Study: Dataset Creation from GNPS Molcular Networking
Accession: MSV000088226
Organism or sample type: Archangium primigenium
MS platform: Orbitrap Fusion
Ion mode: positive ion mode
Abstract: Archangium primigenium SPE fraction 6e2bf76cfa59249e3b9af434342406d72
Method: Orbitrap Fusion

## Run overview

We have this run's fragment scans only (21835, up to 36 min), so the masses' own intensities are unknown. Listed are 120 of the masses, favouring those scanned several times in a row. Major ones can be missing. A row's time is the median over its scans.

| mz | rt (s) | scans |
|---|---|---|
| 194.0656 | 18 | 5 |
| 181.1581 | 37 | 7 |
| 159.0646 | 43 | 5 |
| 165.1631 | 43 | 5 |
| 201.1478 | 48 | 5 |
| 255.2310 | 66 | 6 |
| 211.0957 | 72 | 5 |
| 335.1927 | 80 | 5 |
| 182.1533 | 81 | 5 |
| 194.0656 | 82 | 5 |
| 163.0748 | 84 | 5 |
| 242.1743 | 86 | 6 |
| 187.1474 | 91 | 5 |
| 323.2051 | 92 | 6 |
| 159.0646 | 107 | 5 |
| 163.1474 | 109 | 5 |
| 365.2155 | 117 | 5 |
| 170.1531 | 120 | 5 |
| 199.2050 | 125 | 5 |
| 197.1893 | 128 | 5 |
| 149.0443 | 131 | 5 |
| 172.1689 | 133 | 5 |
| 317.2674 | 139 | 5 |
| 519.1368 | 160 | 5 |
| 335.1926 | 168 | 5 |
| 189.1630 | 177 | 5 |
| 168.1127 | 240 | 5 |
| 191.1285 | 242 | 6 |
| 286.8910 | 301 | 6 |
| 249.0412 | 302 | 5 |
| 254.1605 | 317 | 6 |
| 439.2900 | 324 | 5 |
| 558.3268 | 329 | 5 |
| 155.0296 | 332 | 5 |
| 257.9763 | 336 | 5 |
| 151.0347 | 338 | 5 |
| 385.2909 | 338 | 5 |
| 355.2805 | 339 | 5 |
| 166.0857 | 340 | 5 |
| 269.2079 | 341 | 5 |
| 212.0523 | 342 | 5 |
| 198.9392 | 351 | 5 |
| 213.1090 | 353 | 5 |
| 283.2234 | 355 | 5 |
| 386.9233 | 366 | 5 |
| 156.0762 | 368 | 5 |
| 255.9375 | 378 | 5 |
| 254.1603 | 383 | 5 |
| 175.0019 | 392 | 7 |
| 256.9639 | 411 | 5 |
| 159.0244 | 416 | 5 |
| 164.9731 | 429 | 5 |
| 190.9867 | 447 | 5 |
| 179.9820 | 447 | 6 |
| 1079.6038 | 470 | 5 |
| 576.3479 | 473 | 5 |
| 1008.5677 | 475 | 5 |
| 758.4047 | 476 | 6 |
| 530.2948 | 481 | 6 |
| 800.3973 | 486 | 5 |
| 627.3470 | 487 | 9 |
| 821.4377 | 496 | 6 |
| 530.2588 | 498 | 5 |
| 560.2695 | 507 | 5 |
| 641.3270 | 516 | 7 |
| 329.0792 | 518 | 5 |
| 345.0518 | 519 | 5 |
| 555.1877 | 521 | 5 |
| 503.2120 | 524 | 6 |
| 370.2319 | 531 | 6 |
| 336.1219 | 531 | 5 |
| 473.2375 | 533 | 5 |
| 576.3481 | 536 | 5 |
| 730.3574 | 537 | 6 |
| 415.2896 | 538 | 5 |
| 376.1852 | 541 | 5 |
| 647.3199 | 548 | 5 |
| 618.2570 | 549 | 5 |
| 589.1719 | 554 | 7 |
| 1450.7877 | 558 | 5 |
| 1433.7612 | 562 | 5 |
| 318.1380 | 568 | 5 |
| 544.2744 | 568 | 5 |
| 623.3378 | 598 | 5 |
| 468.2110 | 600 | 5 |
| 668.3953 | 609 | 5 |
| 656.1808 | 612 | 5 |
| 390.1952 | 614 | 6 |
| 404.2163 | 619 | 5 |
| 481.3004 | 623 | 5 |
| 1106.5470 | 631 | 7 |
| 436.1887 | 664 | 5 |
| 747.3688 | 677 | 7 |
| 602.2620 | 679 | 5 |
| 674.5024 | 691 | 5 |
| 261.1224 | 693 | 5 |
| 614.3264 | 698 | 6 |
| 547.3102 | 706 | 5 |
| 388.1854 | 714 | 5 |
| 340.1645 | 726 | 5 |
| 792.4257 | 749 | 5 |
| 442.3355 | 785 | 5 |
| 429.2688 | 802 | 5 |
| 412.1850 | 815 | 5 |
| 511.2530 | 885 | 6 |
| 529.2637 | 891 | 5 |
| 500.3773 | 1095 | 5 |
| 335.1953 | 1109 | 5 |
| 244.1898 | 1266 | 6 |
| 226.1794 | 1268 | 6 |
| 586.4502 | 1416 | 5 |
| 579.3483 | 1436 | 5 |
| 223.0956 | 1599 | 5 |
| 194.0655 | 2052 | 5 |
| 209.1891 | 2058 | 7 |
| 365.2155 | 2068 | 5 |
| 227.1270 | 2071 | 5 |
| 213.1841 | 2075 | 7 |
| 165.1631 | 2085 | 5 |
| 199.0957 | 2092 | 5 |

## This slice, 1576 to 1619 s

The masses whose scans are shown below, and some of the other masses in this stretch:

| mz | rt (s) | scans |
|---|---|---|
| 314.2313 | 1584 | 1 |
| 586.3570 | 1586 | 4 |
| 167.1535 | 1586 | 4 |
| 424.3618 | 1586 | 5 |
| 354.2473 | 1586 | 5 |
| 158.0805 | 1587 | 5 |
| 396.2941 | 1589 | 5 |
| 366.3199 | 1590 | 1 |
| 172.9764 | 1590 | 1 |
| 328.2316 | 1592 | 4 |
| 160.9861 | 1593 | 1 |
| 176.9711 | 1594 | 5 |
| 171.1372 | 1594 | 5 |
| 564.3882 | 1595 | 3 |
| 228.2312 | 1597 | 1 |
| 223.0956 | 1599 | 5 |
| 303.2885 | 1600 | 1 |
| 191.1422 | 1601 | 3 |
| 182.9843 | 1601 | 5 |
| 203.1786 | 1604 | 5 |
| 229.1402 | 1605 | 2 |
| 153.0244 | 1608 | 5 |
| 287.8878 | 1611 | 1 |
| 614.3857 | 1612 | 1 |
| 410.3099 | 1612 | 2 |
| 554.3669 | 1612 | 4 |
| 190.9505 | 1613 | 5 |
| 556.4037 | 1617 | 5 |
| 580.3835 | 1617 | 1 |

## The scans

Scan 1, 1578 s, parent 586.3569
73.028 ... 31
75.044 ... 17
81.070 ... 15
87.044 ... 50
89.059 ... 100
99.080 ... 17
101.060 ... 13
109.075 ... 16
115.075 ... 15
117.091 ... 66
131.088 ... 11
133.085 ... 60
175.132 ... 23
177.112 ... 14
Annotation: Best ion formula, uncertain: C30H52NO10+. Confidence 0.64.
Peak assignments:
- 177.112 = C8H17O4+
- 175.132 = C9H19O3+
- 133.085 = C6H13O3+
- 117.091 = C6H13O2+
- 115.075 = C6H11O2+
- 101.060 = C5H9O2+
- 99.080 = C6H11O+
- 89.059 = C4H9O2+
- 87.044 = C4H7O2+
- 81.070 = C6H9+
- 75.044 = C3H7O2+
- 73.028 = C3H5O2+

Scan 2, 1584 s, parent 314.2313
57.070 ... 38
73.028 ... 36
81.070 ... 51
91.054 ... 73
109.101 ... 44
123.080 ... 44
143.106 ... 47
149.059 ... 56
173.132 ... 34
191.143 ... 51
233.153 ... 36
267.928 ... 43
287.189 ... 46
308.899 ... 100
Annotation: Composition C17H32NO4+; not identified further. Confidence 0.91.
Peak assignments:
- 233.153 = C15H21O2+
- 149.059 = C9H9O2+
- 143.106 = C8H15O2+ (C9H17NO2 lost)
- 123.080 = C8H11O+ (C9H21NO3 lost)
- 109.101 = C8H13+
- 91.054 = C7H7+
- 81.070 = C6H9+
- 73.028 = C3H5O2+
- 57.070 = C4H9+

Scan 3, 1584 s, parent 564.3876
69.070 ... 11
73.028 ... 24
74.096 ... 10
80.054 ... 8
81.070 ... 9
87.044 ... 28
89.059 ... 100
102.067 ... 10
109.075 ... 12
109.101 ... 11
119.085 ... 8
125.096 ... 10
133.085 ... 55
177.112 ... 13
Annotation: Candidate ion formulas, none certain: C32H54NO7+ 0.85. Assuming C32H54NO7+: fragment formulas: 125.096 C8H13O+, 119.085 C9H11+, 109.101 C8H13+, 87.044 C4H7O2+, 81.070 C6H9+, 73.028 C3H5O2+, 69.070 C5H9+. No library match.

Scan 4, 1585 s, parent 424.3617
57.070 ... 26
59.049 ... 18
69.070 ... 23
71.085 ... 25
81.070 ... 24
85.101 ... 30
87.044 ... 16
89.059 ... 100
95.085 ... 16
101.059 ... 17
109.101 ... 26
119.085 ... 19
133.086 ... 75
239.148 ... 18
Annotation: [M+NH4]+ of C22H46O6; a weak lead is Laureth-5, CCCCCCCCCCCCOCCOCCOCCOCCOCCO or something close to it. Confidence 0.54.
Peak assignments:
- 239.148 = C10H23O6+ (C12H27N lost)
- 119.085 = C9H11+
- 109.101 = C8H13+
- 101.059 = C5H9O2+
- 95.085 = C7H11+
- 87.044 = C4H7O2+
- 85.101 = C6H13+
- 81.070 = C6H9+
- 71.085 = C5H11+
- 69.070 = C5H9+
- 59.049 = C3H7O+
- 57.070 = C4H9+

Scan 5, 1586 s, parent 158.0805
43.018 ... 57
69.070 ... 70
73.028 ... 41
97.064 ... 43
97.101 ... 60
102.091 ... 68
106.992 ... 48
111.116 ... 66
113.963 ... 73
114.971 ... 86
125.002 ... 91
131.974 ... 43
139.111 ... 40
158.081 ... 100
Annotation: Best ion formula, uncertain: C7H12NO3+. The call may need more than this one scan.

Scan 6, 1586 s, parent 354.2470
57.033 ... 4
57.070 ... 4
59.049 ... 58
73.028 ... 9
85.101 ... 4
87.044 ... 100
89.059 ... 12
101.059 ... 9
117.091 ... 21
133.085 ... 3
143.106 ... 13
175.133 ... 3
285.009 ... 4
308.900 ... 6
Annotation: Ion C16H36NO7+, likely [M+NH4]+ of C16H32O7; structure open. Confidence 0.70.
Peak assignments:
- 143.106 = C8H15O2+
- 117.091 = C6H13O2+
- 101.059 = C5H9O2+
- 89.059 = C4H9O2+
- 87.044 = C4H7O2+
- 73.028 = C3H5O2+
- 59.049 = C3H7O+

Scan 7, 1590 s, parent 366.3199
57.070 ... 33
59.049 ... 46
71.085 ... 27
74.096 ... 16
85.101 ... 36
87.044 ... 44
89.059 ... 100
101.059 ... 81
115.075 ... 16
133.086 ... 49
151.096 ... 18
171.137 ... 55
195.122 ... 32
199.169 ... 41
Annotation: [M+NH4]+ of C19H40O5; a weak lead is 2-[2-[2-(2-undecoxyethoxy)ethoxy]ethoxy]ethanol, CCCCCCCCCCCOCCOCCOCCOCCO or something close to it. Confidence 0.52. Likely class: Organooxygen compounds.
Peak assignments:
- 199.169 = C12H23O2+
- 195.122 = C8H19O5+ (C11H25N lost)
- 171.137 = C10H19O2+
- 151.096 = C6H15O4+
- 115.075 = C6H11O2+
- 101.059 = C5H9O2+
- 87.044 = C4H7O2+
- 85.101 = C6H13+
- 71.085 = C5H11+
- 59.049 = C3H7O+
- 57.070 = C4H9+
Candidates for C19H40O5 [M+NH4]+, with the chance of each:
- 2-[2-[2-(2-undecoxyethoxy)ethoxy]ethoxy]ethanol, CCCCCCCCCCCOCCOCCOCCOCCO: 0.14
- none of these: 0.86

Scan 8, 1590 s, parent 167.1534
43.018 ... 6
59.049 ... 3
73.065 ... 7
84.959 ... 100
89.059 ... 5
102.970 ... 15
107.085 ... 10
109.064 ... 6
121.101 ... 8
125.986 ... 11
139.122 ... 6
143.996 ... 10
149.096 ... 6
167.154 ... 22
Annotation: Best ion formula, uncertain: C10H19N2+. The call may need more than this one scan. Much of the strong signal is not assigned to this ion.

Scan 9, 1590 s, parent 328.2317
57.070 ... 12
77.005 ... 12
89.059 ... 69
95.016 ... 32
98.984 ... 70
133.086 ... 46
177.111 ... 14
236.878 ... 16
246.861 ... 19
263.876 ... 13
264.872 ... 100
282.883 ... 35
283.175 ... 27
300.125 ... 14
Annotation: Best ion formula, uncertain: C14H34NO7+. Much of the strong signal is not assigned to this ion.

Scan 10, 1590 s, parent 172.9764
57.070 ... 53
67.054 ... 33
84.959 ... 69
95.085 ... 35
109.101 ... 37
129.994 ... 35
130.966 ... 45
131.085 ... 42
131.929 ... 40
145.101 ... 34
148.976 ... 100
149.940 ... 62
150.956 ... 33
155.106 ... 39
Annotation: Mass differences fit C2H2O to 130.966. No confident formula. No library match.

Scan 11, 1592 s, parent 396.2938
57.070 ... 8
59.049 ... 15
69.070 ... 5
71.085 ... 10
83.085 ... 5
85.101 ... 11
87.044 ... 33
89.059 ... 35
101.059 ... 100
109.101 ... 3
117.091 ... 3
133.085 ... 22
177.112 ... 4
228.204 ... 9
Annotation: Ion C19H42NO7+, likely [M+NH4]+ of C19H38O7; structure open. Confidence 0.83.
Peak assignments:
- 133.085 = C6H13O3+
- 101.059 = C5H9O2+
- 89.059 = C4H9O2+
- 87.044 = C4H7O2+
- 85.101 = C6H13+
- 83.085 = C6H11+
- 71.085 = C5H11+
- 69.070 = C5H9+
- 59.049 = C3H7O+
- 57.070 = C4H9+

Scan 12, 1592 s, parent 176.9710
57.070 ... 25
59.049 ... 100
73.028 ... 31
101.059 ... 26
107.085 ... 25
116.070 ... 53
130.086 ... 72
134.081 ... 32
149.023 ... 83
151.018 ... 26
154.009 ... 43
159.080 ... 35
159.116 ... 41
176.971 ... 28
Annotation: No confident formula. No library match.

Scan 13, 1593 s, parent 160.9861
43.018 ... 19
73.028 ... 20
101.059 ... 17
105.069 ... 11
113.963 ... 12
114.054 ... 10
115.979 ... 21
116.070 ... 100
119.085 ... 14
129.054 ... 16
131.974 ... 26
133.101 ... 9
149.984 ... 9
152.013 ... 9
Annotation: No confident formula. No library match.

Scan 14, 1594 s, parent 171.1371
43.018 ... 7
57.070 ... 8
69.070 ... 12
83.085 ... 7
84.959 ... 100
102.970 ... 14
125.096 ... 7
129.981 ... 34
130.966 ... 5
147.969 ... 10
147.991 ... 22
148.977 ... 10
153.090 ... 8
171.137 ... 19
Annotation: Ion C10H19O2+, likely [M+H]+ of C10H18O2; structure open. Much of the strong signal is not assigned to this ion.

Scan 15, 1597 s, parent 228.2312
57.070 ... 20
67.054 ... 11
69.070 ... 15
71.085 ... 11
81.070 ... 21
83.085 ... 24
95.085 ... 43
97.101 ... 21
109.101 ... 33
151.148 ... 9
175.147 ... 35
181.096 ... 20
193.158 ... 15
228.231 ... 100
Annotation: Ion C14H30NO+, likely [M+H]+ of C14H29NO; structure open. Confidence 0.93.
Peak assignments:
- 228.231 = precursor
- 151.148 = C11H19+
- 109.101 = C8H13+
- 97.101 = C7H13+ (C7H17NO lost)
- 95.085 = C7H11+
- 83.085 = C6H11+ (C8H19NO lost)
- 81.070 = C6H9+
- 71.085 = C5H11+ (C9H19NO lost)
- 69.070 = C5H9+ (C9H21NO lost)
- 67.054 = C5H7+
- 57.070 = C4H9+ (C10H21NO lost)
Candidates for C14H29NO [M+H]+, with the chance of each:
- 2-aminotetradec-3-en-1-ol, CCCCCCCCCCC=CC(N)CO: 0.13
- none of these: 0.87

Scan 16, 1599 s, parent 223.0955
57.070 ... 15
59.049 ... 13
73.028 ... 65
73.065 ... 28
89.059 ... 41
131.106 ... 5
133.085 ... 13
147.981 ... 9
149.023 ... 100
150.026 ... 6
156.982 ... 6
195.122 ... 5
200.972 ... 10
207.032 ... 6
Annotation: Ion C12H15O4+, likely [M+H]+ of C12H14O4; structure open. Confidence 0.97.
Peak assignments:
- 149.023 = C8H5O3+ (C4H10O lost)
- 89.059 = C4H9O2+ (C8H6O2 lost)
- 73.065 = C4H9O+ (C8H6O3 lost)
- 73.028 = C3H5O2+ (C9H10O2 lost)
- 59.049 = C3H7O+ (C9H8O3 lost)
- 57.070 = C4H9+ (C8H6O4 lost)

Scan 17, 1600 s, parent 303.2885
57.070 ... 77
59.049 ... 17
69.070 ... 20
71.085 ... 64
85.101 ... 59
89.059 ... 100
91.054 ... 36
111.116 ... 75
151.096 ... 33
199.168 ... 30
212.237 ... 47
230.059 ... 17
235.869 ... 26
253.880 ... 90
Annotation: Best ion formula, uncertain: C18H39O3+. Confidence 0.79.
Peak assignments:
- 111.116 = C8H15+
- 85.101 = C6H13+
- 71.085 = C5H11+
- 69.070 = C5H9+
- 59.049 = C3H7O+
- 57.070 = C4H9+
Candidates for C18H38O3 [M+H]+, with the chance of each:
- 2-(2-tetradecoxyethoxy)ethanol, CCCCCCCCCCCCCCOCCOCCO: 0.38
- 2-methoxy-3-tetradecoxypropan-1-ol, CCCCCCCCCCCCCCOCC(CO)OC: 0.06
- 4-tetradecoxybutane-1,2-diol, CCCCCCCCCCCCCCOCCC(O)CO: 0.06
- 2-(tetradecoxymethyl)propane-1,3-diol, CCCCCCCCCCCCCCOCC(CO)CO: 0.03
- none of these: 0.47

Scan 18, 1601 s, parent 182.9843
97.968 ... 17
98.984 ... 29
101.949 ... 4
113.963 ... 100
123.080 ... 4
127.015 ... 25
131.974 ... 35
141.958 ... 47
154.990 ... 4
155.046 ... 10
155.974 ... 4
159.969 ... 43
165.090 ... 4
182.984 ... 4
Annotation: Probably not a sample metabolite as such: iron adduct ion, FeC5H7N2O2+. Confidence 0.93.

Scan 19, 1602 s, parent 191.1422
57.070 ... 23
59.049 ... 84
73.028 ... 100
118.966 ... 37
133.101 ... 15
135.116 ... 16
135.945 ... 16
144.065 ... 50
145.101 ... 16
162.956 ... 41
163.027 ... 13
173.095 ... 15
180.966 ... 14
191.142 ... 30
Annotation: Best ion formula, uncertain: C13H19O+. Much of the strong signal is not assigned to this ion.

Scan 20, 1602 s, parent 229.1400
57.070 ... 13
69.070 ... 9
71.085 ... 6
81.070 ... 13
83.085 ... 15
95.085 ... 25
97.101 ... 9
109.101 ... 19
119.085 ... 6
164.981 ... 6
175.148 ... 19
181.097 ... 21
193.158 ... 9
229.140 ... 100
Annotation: Best ion formula, uncertain: C10H22NaO4+. The call may need more than this one scan. Confidence 0.73.
Peak assignments:
- 229.140 = precursor
- 119.085 = C9H11+
- 109.101 = C8H13+
- 97.101 = C7H13+
- 95.085 = C7H11+
- 83.085 = C6H11+
- 81.070 = C6H9+
- 71.085 = C5H11+ (C5H11NaO4 lost)
- 69.070 = C5H9+
- 57.070 = C4H9+ (C6H13NaO4 lost)

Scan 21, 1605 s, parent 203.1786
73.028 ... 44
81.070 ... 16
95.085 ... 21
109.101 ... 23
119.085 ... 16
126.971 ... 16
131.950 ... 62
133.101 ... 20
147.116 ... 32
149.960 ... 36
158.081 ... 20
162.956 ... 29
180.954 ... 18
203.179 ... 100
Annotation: Composition C15H23+; not identified further.

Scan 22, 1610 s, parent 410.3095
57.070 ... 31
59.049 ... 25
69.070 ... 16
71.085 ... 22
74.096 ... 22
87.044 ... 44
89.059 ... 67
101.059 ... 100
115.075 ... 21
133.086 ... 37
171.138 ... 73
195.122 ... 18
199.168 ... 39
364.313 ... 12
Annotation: Best ion formula, uncertain: C20H44NO7+. Confidence 0.88.
Peak assignments:
- 199.168 = C12H23O2+
- 195.122 = C8H19O5+
- 171.138 = C10H19O2+
- 133.086 = C6H13O3+
- 115.075 = C6H11O2+
- 101.059 = C5H9O2+
- 89.059 = C4H9O2+
- 87.044 = C4H7O2+
- 71.085 = C5H11+
- 69.070 = C5H9+
- 59.049 = C3H7O+
- 57.070 = C4H9+

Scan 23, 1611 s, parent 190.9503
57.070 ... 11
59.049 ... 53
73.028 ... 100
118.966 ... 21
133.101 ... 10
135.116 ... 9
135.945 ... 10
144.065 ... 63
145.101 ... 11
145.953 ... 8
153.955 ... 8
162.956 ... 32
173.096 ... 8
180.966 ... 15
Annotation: Mass differences fit CO to 162.956. No confident formula. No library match.

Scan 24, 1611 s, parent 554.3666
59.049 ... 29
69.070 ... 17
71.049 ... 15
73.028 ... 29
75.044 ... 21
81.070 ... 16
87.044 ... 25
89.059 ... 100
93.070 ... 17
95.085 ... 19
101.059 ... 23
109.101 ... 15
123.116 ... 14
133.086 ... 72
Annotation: Best ion formula, uncertain: C30H52NO8+. Confidence 0.53.
Peak assignments:
- 123.116 = C9H15+
- 109.101 = C8H13+
- 101.059 = C5H9O2+
- 95.085 = C7H11+
- 93.070 = C7H9+
- 87.044 = C4H7O2+
- 81.070 = C6H9+
- 75.044 = C3H7O2+
- 73.028 = C3H5O2+
- 71.049 = C4H7O+
- 69.070 = C5H9+
- 59.049 = C3H7O+

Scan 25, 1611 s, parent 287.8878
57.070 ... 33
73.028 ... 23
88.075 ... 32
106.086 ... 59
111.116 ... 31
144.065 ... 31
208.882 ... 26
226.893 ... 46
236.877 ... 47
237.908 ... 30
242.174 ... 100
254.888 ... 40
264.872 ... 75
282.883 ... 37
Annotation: By mass alone: 73.028 C3H5O2+, 57.070 C4H9+. No confident formula. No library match.

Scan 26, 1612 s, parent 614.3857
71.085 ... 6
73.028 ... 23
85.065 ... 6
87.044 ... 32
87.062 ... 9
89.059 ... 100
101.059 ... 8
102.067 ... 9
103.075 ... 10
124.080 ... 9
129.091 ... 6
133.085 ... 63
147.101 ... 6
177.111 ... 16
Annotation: By mass alone: 147.101 C7H15O3+, 133.085 C6H13O3+, 129.091 C7H13O2+, 103.075 C5H11O2+, 101.059 C5H9O2+, 89.059 C4H9O2+, 87.044 C4H7O2+, 85.065 C5H9O+, 73.028 C3H5O2+, 71.085 C5H11+. Possible markers: 133.085 (polyethylene glycol unit), 89.059 (polyethylene glycol unit). Candidate ion formulas, none certain: C32H56NO10+ 0.19. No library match.

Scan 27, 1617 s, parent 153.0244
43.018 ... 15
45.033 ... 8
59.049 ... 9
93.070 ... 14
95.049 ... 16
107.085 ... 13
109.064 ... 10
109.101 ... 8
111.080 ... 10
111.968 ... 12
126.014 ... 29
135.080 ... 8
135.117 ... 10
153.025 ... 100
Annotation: Mass differences fit HCN to 126.014. No confident formula. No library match.

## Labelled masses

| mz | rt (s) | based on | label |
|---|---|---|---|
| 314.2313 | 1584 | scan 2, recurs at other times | C17H32NO4+ (perhaps background, or a peak's tail) |
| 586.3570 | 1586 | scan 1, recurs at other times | tentatively C30H52NO10+ (perhaps background, or a peak's tail) |
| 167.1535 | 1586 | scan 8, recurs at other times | tentatively C10H19N2+ (the spectrum may be mixed) (perhaps background, or a peak's tail) |
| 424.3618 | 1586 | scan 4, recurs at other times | tentatively Laureth-5 or an isomer, C22H46O6 [M+NH4]+, usually a lab contaminant (perhaps background, or a peak's tail) |
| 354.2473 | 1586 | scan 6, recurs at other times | probably C16H32O7 [M+NH4]+ (perhaps background, or a peak's tail) |
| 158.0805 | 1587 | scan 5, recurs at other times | tentatively C7H12NO3+ (perhaps background, or a peak's tail) |
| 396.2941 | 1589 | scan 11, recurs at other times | probably C19H38O7 [M+NH4]+ (perhaps background, or a peak's tail) |
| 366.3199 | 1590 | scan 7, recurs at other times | tentatively 2-[2-[2-(2-undecoxyethoxy)ethoxy]ethoxy]ethanol or an isomer, C19H40O5 [M+NH4]+, usually a lab contaminant (perhaps background, or a peak's tail) |
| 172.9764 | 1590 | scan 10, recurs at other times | no label (perhaps background, or a peak's tail) |
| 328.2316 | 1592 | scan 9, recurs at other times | tentatively C14H34NO7+ (the spectrum may be mixed) (perhaps background, or a peak's tail) |
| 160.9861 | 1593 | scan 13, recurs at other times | no label (perhaps background, or a peak's tail) |
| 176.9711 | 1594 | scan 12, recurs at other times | no label (perhaps background, or a peak's tail) |
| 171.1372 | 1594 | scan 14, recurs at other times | probably C10H18O2 [M+H]+ (the spectrum may be mixed) (perhaps background, or a peak's tail) |
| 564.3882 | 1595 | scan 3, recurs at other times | no label (perhaps background, or a peak's tail) |
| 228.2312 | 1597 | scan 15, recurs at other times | probably C14H29NO [M+H]+ (perhaps background, or a peak's tail) |
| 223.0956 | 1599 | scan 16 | probably C12H14O4 [M+H]+ |
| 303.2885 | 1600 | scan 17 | tentatively C18H39O3+ |
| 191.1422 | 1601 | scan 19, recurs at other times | tentatively C13H19O+ (the spectrum may be mixed) (perhaps background, or a peak's tail) |
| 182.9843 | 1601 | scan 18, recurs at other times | probably an iron adduct ion (perhaps background, or a peak's tail) |
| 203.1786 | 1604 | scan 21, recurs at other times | probably C15H23+ (perhaps background, or a peak's tail) |
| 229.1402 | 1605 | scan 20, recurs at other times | tentatively C10H22NaO4+ (perhaps background, or a peak's tail) |
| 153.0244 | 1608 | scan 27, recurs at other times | no label (perhaps background, or a peak's tail) |
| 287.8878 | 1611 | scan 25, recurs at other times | no label (perhaps background, or a peak's tail) |
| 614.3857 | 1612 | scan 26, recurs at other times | no label (perhaps background, or a peak's tail) |
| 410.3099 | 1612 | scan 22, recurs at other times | tentatively C20H44NO7+ (perhaps background, or a peak's tail) |
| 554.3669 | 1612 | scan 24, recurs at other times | tentatively C30H52NO8+ (perhaps background, or a peak's tail) |
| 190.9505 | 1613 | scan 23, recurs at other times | no label (perhaps background, or a peak's tail) |
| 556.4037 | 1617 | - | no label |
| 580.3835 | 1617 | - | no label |